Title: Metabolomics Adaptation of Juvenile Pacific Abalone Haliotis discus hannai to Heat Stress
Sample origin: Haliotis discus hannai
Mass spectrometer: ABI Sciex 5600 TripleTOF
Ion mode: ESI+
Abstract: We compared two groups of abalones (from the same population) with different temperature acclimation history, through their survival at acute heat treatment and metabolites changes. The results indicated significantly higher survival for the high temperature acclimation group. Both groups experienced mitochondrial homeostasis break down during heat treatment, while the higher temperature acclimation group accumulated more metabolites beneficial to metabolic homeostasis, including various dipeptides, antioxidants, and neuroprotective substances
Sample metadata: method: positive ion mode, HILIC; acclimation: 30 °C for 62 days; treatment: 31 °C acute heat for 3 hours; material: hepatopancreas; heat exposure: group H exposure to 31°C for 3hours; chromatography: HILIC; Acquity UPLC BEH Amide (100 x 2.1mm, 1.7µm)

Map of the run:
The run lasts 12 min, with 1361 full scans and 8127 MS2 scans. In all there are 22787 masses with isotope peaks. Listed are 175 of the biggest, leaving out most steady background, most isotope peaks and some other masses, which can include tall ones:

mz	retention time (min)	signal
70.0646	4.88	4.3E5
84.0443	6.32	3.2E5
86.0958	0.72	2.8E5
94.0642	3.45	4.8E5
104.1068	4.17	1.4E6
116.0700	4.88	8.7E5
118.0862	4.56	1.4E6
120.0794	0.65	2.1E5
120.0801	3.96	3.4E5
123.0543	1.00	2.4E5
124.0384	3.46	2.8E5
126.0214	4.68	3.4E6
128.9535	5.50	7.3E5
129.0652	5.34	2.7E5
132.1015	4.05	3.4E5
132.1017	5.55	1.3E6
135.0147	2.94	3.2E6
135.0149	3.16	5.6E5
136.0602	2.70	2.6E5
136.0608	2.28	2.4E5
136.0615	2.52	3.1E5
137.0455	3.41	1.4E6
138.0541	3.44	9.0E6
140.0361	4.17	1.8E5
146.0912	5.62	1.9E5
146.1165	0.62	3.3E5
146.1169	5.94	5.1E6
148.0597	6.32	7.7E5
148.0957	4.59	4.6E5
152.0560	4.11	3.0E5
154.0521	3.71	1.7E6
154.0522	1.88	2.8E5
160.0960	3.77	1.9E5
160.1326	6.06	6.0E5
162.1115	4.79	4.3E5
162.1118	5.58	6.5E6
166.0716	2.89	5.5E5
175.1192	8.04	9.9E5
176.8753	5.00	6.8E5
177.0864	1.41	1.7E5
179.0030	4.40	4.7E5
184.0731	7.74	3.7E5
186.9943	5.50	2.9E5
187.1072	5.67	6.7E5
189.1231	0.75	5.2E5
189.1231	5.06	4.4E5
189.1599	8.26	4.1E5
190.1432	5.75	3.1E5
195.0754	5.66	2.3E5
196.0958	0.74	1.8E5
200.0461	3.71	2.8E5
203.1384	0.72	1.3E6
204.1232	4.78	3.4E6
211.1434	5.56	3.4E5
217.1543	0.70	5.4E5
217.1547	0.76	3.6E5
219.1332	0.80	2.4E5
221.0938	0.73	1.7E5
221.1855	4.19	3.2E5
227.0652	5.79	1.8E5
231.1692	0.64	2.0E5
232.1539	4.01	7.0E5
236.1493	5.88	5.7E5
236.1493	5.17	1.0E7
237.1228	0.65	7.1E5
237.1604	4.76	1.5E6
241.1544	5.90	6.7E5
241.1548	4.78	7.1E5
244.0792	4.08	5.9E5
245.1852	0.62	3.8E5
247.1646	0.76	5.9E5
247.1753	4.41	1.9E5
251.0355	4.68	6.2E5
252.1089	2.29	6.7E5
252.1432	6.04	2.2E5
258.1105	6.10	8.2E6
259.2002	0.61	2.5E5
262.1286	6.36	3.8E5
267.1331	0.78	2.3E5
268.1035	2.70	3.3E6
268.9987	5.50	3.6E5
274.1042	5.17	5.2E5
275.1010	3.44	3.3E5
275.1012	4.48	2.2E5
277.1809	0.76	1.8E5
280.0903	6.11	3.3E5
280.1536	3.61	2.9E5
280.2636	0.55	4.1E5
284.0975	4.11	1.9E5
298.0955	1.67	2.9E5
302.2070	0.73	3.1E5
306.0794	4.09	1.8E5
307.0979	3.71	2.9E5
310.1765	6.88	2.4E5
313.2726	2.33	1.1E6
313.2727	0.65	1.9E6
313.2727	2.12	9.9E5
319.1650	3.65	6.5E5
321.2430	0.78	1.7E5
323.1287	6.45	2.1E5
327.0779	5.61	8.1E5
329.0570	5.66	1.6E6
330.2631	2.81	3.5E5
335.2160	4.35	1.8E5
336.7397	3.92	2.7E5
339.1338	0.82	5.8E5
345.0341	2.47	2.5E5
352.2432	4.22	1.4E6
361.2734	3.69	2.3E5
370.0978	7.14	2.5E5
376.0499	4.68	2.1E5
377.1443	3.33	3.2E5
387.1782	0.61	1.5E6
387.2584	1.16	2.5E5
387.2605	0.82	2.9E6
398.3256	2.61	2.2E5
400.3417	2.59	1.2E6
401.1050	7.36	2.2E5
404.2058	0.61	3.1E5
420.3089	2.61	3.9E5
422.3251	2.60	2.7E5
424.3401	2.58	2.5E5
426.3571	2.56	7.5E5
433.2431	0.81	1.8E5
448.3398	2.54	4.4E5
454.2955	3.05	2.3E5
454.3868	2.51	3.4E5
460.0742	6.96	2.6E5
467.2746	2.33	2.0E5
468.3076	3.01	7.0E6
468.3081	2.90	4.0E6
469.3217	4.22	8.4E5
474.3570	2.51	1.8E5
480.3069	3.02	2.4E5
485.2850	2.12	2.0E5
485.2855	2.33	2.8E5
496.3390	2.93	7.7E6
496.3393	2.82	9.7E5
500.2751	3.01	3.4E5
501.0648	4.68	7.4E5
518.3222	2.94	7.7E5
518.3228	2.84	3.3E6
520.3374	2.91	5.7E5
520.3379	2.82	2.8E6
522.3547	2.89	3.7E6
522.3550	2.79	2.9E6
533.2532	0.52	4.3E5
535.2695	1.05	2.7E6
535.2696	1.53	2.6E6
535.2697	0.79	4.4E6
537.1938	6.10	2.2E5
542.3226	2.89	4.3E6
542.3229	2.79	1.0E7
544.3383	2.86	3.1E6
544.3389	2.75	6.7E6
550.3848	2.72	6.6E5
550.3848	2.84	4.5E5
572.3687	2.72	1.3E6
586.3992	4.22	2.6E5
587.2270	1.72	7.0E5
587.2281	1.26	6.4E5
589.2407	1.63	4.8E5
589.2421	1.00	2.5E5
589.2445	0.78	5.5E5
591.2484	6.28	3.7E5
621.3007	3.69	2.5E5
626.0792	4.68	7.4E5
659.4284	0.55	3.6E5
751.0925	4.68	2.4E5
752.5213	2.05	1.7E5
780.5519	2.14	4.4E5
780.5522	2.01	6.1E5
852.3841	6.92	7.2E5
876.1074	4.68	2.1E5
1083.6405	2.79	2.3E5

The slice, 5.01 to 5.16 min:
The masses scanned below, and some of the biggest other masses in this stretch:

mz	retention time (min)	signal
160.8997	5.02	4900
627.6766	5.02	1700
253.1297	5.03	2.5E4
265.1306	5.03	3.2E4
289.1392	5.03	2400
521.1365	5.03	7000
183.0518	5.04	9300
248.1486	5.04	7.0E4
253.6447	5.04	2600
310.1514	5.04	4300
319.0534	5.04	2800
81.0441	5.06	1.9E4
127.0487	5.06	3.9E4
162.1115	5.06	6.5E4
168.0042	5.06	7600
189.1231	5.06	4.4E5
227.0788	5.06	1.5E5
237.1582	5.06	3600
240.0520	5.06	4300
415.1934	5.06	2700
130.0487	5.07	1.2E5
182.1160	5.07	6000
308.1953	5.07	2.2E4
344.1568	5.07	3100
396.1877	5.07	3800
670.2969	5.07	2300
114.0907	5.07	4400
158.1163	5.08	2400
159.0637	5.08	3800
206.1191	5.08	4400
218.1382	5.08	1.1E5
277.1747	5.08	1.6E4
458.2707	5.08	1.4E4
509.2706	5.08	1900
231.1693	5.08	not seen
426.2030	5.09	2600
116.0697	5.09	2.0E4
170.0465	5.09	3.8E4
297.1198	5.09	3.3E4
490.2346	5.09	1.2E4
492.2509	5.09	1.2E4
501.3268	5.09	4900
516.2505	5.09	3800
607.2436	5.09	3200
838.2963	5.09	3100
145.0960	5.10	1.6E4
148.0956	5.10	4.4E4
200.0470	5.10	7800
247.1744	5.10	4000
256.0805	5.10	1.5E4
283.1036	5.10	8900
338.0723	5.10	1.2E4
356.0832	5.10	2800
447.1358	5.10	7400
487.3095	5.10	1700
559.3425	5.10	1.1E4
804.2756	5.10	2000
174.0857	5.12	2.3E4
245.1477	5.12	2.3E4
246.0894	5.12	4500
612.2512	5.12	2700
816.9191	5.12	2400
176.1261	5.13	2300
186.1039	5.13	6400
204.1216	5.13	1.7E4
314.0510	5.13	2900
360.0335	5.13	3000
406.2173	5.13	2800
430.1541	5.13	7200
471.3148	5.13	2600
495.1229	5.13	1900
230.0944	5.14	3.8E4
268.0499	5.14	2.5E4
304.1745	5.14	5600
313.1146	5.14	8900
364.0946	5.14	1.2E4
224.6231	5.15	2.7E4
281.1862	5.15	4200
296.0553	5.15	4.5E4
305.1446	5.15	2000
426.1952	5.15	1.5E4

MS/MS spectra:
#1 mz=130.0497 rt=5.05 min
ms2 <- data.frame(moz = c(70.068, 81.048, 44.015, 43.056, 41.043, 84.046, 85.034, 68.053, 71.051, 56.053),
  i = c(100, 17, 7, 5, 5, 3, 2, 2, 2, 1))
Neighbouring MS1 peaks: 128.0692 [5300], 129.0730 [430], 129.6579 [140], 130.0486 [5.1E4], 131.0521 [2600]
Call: Tentative composition C5H8NO3+. Much of the strong signal is not assigned to this ion.

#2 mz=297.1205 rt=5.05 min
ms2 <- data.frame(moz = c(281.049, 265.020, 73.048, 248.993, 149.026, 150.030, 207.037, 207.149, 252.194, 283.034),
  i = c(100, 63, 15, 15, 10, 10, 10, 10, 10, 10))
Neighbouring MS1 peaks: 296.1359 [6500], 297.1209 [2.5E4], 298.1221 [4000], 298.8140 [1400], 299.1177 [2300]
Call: The ion is C12H22KN2O4+. Another ion of the same compound would help confirm this. Much of the strong signal is not assigned to this ion.

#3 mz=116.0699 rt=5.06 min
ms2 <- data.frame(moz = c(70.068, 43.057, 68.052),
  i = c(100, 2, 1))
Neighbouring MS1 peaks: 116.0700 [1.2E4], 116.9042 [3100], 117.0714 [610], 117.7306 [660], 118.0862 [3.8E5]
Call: The ion is C5H10NO2+.

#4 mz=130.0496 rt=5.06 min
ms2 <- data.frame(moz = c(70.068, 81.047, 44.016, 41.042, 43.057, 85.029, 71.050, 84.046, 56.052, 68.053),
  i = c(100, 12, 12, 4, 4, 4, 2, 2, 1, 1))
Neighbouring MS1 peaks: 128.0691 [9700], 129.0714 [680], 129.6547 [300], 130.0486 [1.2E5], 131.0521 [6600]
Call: Tentative composition C5H8NO3+. Much of the strong signal is not assigned to this ion.

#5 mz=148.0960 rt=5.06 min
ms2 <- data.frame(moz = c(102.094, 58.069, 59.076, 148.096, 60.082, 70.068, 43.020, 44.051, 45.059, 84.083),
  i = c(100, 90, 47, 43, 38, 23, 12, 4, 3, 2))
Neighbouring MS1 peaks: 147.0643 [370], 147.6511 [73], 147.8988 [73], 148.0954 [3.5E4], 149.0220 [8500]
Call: Tentative composition C6H14NO3+. This spectrum alone may not be enough to confirm it.

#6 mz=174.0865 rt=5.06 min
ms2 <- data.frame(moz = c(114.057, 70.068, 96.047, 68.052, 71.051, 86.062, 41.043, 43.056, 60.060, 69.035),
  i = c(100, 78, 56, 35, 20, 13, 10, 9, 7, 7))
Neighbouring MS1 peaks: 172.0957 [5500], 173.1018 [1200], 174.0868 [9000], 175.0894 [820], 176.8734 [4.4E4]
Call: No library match. Formula: undetermined.

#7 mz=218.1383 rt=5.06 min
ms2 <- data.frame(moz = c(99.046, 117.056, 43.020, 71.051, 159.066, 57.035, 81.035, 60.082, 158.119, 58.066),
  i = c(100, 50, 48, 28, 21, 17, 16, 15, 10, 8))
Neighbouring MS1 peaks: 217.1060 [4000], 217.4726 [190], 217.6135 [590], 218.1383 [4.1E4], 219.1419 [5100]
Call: Fragments: 159.066 C7H11O4+, 117.056 C5H9O3+, 99.046 C5H7O2+, 81.035 C5H5O+, 71.051 C4H7O+, 57.035 C3H5O+. Likely formula C10H20NO4 ([M]+, ion C10H20NO4+).
Structure candidates for C10H19NO4 [M]+, most likely first:
- [(3S)-3-acetyloxy-4-carboxybutyl]-trimethylazanium, CC(=O)OC(CC[N+](C)(C)C)CC(=O)[O-] (0.10)
- none of these (0.90)

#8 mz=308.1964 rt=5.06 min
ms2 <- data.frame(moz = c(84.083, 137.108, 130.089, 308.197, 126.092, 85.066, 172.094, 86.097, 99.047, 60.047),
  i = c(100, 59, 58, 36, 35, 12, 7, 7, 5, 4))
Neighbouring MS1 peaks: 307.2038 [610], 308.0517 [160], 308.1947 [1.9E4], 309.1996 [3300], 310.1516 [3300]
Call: Peaks explained: 137.108 C8H13N2+, 130.089 C6H12NO2+, 84.083 C5H10N+. The ion is C16H26N3O3+.
Structure candidates for C16H25N3O3 [M+H]+, most likely first:
- CC(=O)NC(CCCCn1c(C)nc2c1CCCC2)C(=O)O (in silico) (0.09)
- CC(=O)NC(CCCCn1ccnc1C1CCCC1)C(=O)O (in silico) (0.04)
- none of these (0.87)

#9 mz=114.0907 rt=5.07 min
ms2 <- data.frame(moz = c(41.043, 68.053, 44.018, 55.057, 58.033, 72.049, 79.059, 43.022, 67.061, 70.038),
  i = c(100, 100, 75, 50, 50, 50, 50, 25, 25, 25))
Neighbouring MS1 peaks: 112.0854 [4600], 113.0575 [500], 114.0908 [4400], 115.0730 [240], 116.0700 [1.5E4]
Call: The ion is C6H12NO+. May be an in-source fragment. Much of the strong signal is not assigned to this ion.

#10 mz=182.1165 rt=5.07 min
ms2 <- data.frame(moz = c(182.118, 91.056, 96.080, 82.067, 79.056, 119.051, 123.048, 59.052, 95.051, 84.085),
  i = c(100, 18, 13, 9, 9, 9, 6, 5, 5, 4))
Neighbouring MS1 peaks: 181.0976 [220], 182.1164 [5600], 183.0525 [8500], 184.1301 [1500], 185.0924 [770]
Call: Assigned ions: 91.056 C7H7+, 82.067 C5H8N+, 79.056 C6H7+. Tentative composition C10H16NO2+.
Structure candidates for C10H15NO2 [M+H]+, most likely first:
- Etilefrine, CCNCC(O)c1cccc(O)c1 (0.07)
- CC(=O)C12OC1CCC1CCC2N1 (0.04)
- CC(=O)C=CC1CC2CCCN2O1 (0.04)
- none of these (0.85)

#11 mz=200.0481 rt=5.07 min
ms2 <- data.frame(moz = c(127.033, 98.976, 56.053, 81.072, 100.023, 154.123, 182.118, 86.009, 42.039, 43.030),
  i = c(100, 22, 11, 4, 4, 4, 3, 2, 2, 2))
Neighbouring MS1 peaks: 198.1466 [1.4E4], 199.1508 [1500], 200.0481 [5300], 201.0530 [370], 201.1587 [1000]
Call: Likely formula C7H9N3O2S ([M+H]+, ion C7H10N3O2S+).
Structure candidates for C7H9N3O2S [M+H]+, most likely first:
- Nc1nc2c(s1)CNC(C(=O)O)C2 (0.48)
- none of these (0.52)

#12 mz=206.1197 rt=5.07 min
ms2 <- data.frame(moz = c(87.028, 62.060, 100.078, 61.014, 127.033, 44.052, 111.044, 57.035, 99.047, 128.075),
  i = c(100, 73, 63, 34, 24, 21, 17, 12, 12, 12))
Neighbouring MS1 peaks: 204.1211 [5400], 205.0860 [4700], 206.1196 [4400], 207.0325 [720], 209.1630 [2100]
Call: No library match. Formula candidates: C9H20NO2S+ 0.57. If C9H20NO2S+: fragment formulas: 111.044 C6H7O2+, 100.078 C5H10NO+, 87.028 C4H7S+, 62.060 C2H8NO+. Mass differences fit C6H6 to 128.075.

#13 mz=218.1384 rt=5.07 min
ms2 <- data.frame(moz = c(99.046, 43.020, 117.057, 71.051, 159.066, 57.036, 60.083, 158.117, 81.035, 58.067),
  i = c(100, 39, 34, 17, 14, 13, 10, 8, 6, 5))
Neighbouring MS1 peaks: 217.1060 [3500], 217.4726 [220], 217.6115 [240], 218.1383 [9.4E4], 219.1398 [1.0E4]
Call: Fragments: 159.066 C7H11O4+, 99.046 C5H7O2+, 71.051 C4H7O+. Likely formula C10H20NO4 ([M]+, ion C10H20NO4+).
Structure candidates for C10H19NO4 [M]+, most likely first:
- [(3S)-3-acetyloxy-4-carboxybutyl]-trimethylazanium, CC(=O)OC(CC[N+](C)(C)C)CC(=O)[O-] (0.10)
- none of these (0.90)

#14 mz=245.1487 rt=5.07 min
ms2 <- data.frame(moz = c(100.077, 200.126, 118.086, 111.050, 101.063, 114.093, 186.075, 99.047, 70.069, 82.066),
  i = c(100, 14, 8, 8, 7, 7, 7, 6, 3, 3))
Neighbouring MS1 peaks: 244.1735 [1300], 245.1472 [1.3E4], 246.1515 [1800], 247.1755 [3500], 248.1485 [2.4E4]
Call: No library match. Formula candidates: C11H21N2O4+ 0.29. Low-mass fragments fit 118.086 C5H12NO2+.

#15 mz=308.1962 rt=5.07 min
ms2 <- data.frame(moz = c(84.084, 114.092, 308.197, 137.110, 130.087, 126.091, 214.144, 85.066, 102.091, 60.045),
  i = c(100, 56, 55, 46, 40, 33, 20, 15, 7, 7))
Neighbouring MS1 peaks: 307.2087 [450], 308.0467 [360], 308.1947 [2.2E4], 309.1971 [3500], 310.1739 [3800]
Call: Peaks explained: 214.144 C11H20NO3+, 137.110 C8H13N2+, 130.087 C6H12NO2+, 114.092 C6H12NO+. The ion is C16H26N3O3+. Likely class: Carboxylic acids and derivatives.
Structure candidates for C16H25N3O3 [M+H]+, most likely first:
- CC(=O)NC(CCCCn1c(C)nc2c1CCCC2)C(=O)O (in silico) (0.09)
- CC(=O)NC(CCCCn1ccnc1C1CCCC1)C(=O)O (in silico) (0.04)
- none of these (0.87)

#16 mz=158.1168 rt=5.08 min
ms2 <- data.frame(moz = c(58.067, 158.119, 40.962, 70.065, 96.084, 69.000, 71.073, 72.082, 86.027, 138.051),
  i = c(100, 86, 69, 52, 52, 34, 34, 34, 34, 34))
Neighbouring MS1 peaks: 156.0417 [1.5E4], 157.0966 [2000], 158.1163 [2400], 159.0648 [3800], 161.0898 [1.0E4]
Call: Peaks explained: 72.082 C4H10N+, 70.065 C4H8N+, 58.067 C3H8N+. Tentative composition C8H16NO2+. Much of the strong signal is not assigned to this ion.

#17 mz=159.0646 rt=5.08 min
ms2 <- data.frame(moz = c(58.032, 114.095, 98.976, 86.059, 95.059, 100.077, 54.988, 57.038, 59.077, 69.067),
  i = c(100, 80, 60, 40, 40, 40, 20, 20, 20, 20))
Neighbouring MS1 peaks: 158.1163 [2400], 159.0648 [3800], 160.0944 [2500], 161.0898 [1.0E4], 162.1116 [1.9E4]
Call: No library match. Formula: undetermined. Low-mass fragments fit 86.059 C4H8NO+.

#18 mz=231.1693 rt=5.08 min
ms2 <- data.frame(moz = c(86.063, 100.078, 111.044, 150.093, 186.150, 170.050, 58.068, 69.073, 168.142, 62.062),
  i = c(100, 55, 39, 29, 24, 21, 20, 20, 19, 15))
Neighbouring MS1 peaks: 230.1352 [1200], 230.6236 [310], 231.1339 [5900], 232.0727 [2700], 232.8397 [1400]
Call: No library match. Formula: undetermined. Mass differences fit CH3NO to 186.150.

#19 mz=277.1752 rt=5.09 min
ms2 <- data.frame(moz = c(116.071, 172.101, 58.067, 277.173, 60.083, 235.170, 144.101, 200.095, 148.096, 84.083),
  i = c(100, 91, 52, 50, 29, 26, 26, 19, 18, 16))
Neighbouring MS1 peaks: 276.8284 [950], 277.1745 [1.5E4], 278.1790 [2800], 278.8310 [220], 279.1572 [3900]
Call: Fragment formulas: 200.095 C9H14NO4+, 116.071 C5H10NO2+, 58.067 C3H8N+. Tentatively Celgosivir, CCCC(=O)OC1CN2CCC(O)C2C(O)C1O (C12H21NO5, [M+NH4]+).
Structure candidates for C12H21NO5 [M+NH4]+, most likely first:
- Celgosivir, CCCC(=O)OC1CN2CCC(O)C2C(O)C1O (0.58)
- none of these (0.42)

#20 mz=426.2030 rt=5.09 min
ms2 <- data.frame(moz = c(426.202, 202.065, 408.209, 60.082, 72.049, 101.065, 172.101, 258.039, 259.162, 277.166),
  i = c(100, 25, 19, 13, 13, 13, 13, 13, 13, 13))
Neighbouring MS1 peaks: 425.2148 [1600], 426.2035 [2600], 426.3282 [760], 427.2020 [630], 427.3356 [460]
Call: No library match. Formula: undetermined. Low-mass fragments fit 60.082 C3H10N+.

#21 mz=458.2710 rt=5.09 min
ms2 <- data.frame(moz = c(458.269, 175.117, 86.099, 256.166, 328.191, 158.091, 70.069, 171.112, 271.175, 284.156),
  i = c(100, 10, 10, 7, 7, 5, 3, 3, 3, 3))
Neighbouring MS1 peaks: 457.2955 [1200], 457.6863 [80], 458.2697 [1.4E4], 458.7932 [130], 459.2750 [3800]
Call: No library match. Formula: undetermined. Low-mass fragments fit 86.099 C5H12N+.

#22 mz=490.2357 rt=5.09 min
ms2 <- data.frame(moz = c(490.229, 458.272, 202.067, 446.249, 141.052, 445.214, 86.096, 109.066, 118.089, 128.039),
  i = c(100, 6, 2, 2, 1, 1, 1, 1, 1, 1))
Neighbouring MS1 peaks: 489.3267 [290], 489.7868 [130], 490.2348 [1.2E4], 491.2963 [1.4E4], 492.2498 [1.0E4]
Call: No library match. Formula candidates: C25H36N3O5S+ 0.11. Mass differences fit CO2 to 446.249. Low-mass fragments fit 86.096 C5H12N+.

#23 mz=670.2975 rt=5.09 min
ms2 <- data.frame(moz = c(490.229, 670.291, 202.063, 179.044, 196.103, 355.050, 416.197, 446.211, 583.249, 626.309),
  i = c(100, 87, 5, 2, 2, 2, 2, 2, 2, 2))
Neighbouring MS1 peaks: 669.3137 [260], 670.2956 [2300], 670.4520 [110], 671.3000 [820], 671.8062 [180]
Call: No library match. Formula candidates: C31H48N3O11S+ 0.10.

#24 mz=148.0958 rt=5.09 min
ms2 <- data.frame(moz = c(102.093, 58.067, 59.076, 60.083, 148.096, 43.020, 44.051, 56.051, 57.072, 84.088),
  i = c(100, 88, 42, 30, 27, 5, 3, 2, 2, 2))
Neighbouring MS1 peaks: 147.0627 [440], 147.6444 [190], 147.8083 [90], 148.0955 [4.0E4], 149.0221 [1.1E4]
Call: Peaks explained: 102.093 C5H12NO+, 58.067 C3H8N+. The ion is C6H14NO3+.

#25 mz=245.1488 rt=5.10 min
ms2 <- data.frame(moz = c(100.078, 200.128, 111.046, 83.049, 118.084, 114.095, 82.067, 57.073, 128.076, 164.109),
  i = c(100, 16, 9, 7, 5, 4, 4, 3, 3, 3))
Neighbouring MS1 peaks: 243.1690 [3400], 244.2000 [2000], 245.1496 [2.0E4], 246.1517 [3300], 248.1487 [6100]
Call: Tentative composition C11H21N2O4+. This spectrum alone may not be enough to confirm it. Much of the strong signal is not assigned to this ion.

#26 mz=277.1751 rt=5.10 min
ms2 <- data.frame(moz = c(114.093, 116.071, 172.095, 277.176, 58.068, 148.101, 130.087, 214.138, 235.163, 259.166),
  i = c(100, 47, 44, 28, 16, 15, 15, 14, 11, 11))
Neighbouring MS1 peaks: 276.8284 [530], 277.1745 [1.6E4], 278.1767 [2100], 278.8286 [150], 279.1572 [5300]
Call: Tentatively Celgosivir, CCCC(=O)OC1CN2CCC(O)C2C(O)C1O (C12H21NO5, [M+NH4]+). This scan alone may not settle the call.
Structure candidates for C12H21NO5 [M+NH4]+, most likely first:
- Celgosivir, CCCC(=O)OC1CN2CCC(O)C2C(O)C1O (0.54)
- none of these (0.46)

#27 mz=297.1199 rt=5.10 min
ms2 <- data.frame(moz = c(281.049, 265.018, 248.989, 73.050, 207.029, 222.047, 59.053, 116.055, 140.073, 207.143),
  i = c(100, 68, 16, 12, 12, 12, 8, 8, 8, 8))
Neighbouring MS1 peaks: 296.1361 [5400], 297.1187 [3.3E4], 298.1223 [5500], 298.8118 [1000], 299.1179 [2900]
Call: The ion is C12H22KN2O4+. Another ion of the same compound would help confirm this. Much of the strong signal is not assigned to this ion.

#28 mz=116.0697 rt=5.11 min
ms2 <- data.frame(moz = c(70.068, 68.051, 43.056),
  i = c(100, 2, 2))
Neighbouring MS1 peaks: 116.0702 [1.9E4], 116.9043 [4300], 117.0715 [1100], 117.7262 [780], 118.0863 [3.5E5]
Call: The ion is C5H10NO2+. This scan alone may not settle the call.

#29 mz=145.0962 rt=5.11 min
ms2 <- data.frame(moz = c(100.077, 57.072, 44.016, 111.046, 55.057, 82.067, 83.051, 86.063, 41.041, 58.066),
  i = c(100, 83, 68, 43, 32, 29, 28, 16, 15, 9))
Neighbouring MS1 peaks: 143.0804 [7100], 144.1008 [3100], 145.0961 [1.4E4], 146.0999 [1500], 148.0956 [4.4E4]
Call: [M+H]+ of C6H12N2O2; a weak lead is Adipamide, NC(=O)CCCCC(N)=O or something close to it. Much of the strong signal is not assigned to this ion.

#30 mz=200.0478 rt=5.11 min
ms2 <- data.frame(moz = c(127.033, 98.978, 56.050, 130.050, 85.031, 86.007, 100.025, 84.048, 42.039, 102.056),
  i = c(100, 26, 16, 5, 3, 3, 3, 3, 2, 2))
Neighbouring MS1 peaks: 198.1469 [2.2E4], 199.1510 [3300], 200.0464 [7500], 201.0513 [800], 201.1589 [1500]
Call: Fragments: 127.033 C5H7N2S+, 56.050 C3H6N+. Likely formula C7H9N3O2S ([M+H]+, ion C7H10N3O2S+).
Structure candidates for C7H9N3O2S [M+H]+, most likely first:
- Nc1nc2c(s1)CNC(C(=O)O)C2 (0.48)
- none of these (0.52)

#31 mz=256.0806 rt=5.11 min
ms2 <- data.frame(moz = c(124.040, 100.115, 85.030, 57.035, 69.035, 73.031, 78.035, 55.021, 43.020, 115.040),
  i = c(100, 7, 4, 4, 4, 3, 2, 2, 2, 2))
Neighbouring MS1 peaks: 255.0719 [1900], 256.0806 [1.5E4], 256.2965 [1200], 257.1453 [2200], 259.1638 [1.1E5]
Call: Fragment formulas: 124.040 C6H6NO2+, 85.030 C4H5O2+, 69.035 C4H5O+, 57.035 C3H5O+. [M]+ of C11H14NO6, probably ribosylnicotinic acid, O=C([O-])c1ccc[n+](C2OC(CO)C(O)C2O)c1. Likely class: Organooxygen compounds.
Structure candidates for C11H13NO6 [M]+, most likely first:
- ribosylnicotinic acid, O=C([O-])c1ccc[n+](C2OC(CO)C(O)C2O)c1 (0.82)
- none of these (0.18)

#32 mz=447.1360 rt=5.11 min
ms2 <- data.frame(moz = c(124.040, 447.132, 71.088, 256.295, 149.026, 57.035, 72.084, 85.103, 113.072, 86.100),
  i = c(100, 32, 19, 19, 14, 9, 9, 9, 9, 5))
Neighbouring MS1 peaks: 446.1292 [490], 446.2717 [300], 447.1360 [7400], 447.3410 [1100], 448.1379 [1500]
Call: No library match. Formula: undetermined. Low-mass fragments fit 113.072 C5H9N2O+, 85.103 C6H13+, 57.035 C3H5O+.

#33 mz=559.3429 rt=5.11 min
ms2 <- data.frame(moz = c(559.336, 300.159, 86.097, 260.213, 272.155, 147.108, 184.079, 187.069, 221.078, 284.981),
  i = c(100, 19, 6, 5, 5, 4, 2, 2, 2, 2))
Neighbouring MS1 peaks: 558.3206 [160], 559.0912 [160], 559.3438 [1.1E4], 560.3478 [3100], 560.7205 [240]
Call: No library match. Formula: undetermined. Low-mass fragments fit 86.097 C5H12N+.

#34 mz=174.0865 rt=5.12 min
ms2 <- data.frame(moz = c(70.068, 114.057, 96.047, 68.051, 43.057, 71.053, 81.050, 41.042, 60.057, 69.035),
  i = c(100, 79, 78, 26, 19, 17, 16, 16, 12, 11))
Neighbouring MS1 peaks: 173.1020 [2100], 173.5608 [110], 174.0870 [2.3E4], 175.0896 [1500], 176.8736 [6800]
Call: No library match. Formula: undetermined.

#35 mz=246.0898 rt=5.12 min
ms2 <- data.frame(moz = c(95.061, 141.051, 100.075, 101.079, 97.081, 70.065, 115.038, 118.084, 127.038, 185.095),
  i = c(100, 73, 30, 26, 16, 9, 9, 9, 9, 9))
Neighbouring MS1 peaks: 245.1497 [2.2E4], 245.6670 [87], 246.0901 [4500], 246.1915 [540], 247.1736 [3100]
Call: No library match. Formula: undetermined. Low-mass fragments fit 70.065 C4H8N+.

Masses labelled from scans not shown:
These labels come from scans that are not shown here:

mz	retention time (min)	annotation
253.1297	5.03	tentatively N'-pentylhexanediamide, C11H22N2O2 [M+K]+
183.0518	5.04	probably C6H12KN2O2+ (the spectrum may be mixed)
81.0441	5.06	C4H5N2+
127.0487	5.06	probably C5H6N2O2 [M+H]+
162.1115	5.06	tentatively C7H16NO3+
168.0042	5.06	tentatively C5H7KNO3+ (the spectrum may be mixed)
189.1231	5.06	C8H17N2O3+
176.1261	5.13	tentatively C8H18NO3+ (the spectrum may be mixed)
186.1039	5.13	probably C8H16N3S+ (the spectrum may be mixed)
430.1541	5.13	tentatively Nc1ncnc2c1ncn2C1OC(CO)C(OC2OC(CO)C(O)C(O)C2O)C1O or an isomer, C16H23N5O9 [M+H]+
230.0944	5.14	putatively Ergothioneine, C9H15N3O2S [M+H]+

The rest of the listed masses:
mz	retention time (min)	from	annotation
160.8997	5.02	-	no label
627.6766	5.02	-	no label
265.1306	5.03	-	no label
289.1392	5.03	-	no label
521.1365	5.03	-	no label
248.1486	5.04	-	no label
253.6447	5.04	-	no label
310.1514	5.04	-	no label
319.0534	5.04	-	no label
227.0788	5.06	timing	probably [M+K]+ of the molecule that gives 189.1231 (C8H16N2O3)
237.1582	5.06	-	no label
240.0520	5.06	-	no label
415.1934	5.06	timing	probably [2M+K]+ of the molecule that gives 189.1231 (C8H16N2O3)
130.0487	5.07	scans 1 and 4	tentatively C5H8NO3+ (the spectrum may be mixed)
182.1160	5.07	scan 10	tentatively C10H16NO2+
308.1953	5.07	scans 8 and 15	C16H26N3O3+
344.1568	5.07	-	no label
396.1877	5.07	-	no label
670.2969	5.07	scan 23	no label
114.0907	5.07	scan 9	probably C6H12NO+ (the spectrum may be mixed)
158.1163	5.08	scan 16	tentatively C8H16NO2+ (the spectrum may be mixed)
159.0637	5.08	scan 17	no label
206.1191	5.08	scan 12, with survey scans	probably an isotope peak of 204.1216
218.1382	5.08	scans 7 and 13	probably C10H20NO4 [M]+
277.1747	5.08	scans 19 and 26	tentatively Celgosivir, C12H21NO5 [M+NH4]+
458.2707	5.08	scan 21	no label
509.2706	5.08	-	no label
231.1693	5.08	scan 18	no label
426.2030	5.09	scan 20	no label
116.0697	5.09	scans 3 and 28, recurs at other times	probably C5H10NO2+ (perhaps background, or a peak's tail)
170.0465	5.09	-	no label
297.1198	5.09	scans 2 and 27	probably C12H22KN2O4+ (the spectrum may be mixed)
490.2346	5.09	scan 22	no label
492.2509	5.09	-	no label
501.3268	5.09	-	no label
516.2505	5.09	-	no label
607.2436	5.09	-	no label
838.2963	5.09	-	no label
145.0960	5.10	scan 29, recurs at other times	tentatively Adipamide or an isomer, C6H12N2O2 [M+H]+ (the spectrum may be mixed) (perhaps background, or a peak's tail)
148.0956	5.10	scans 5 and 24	tentatively C6H14NO3+
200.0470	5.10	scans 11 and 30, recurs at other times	probably C7H9N3O2S [M+H]+ (perhaps background, or a peak's tail)
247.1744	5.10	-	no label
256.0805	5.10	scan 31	likely ribosylnicotinic acid, C11H14NO6 [M]+
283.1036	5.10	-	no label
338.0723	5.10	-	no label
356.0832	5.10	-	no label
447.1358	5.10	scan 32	no label
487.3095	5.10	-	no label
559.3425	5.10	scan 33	no label
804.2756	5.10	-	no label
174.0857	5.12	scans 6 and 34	no label
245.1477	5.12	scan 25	tentatively C11H21N2O4+ (the spectrum may be mixed)
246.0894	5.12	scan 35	no label
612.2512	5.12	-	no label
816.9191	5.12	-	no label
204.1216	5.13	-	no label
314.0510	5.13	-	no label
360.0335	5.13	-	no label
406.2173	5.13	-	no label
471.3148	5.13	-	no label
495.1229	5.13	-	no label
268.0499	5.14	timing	probably [M+K]+ of the molecule that gives 230.0944 (putatively Ergothioneine)
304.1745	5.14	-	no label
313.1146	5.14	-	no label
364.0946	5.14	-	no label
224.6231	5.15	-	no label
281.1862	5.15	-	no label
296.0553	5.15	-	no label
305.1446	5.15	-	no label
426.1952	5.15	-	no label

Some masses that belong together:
- At 5.06 min, 3 masses probably come from one molecule, C8H16N2O3: 189.1231 [M+H]+, 227.0788 [M+K]+ and 415.1934 [2M+K]+.
- At 5.14 min, 2 masses probably come from one molecule, putatively Ergothioneine (C9H15N3O2S): 230.0944 [M+H]+ and 268.0499 [M+K]+.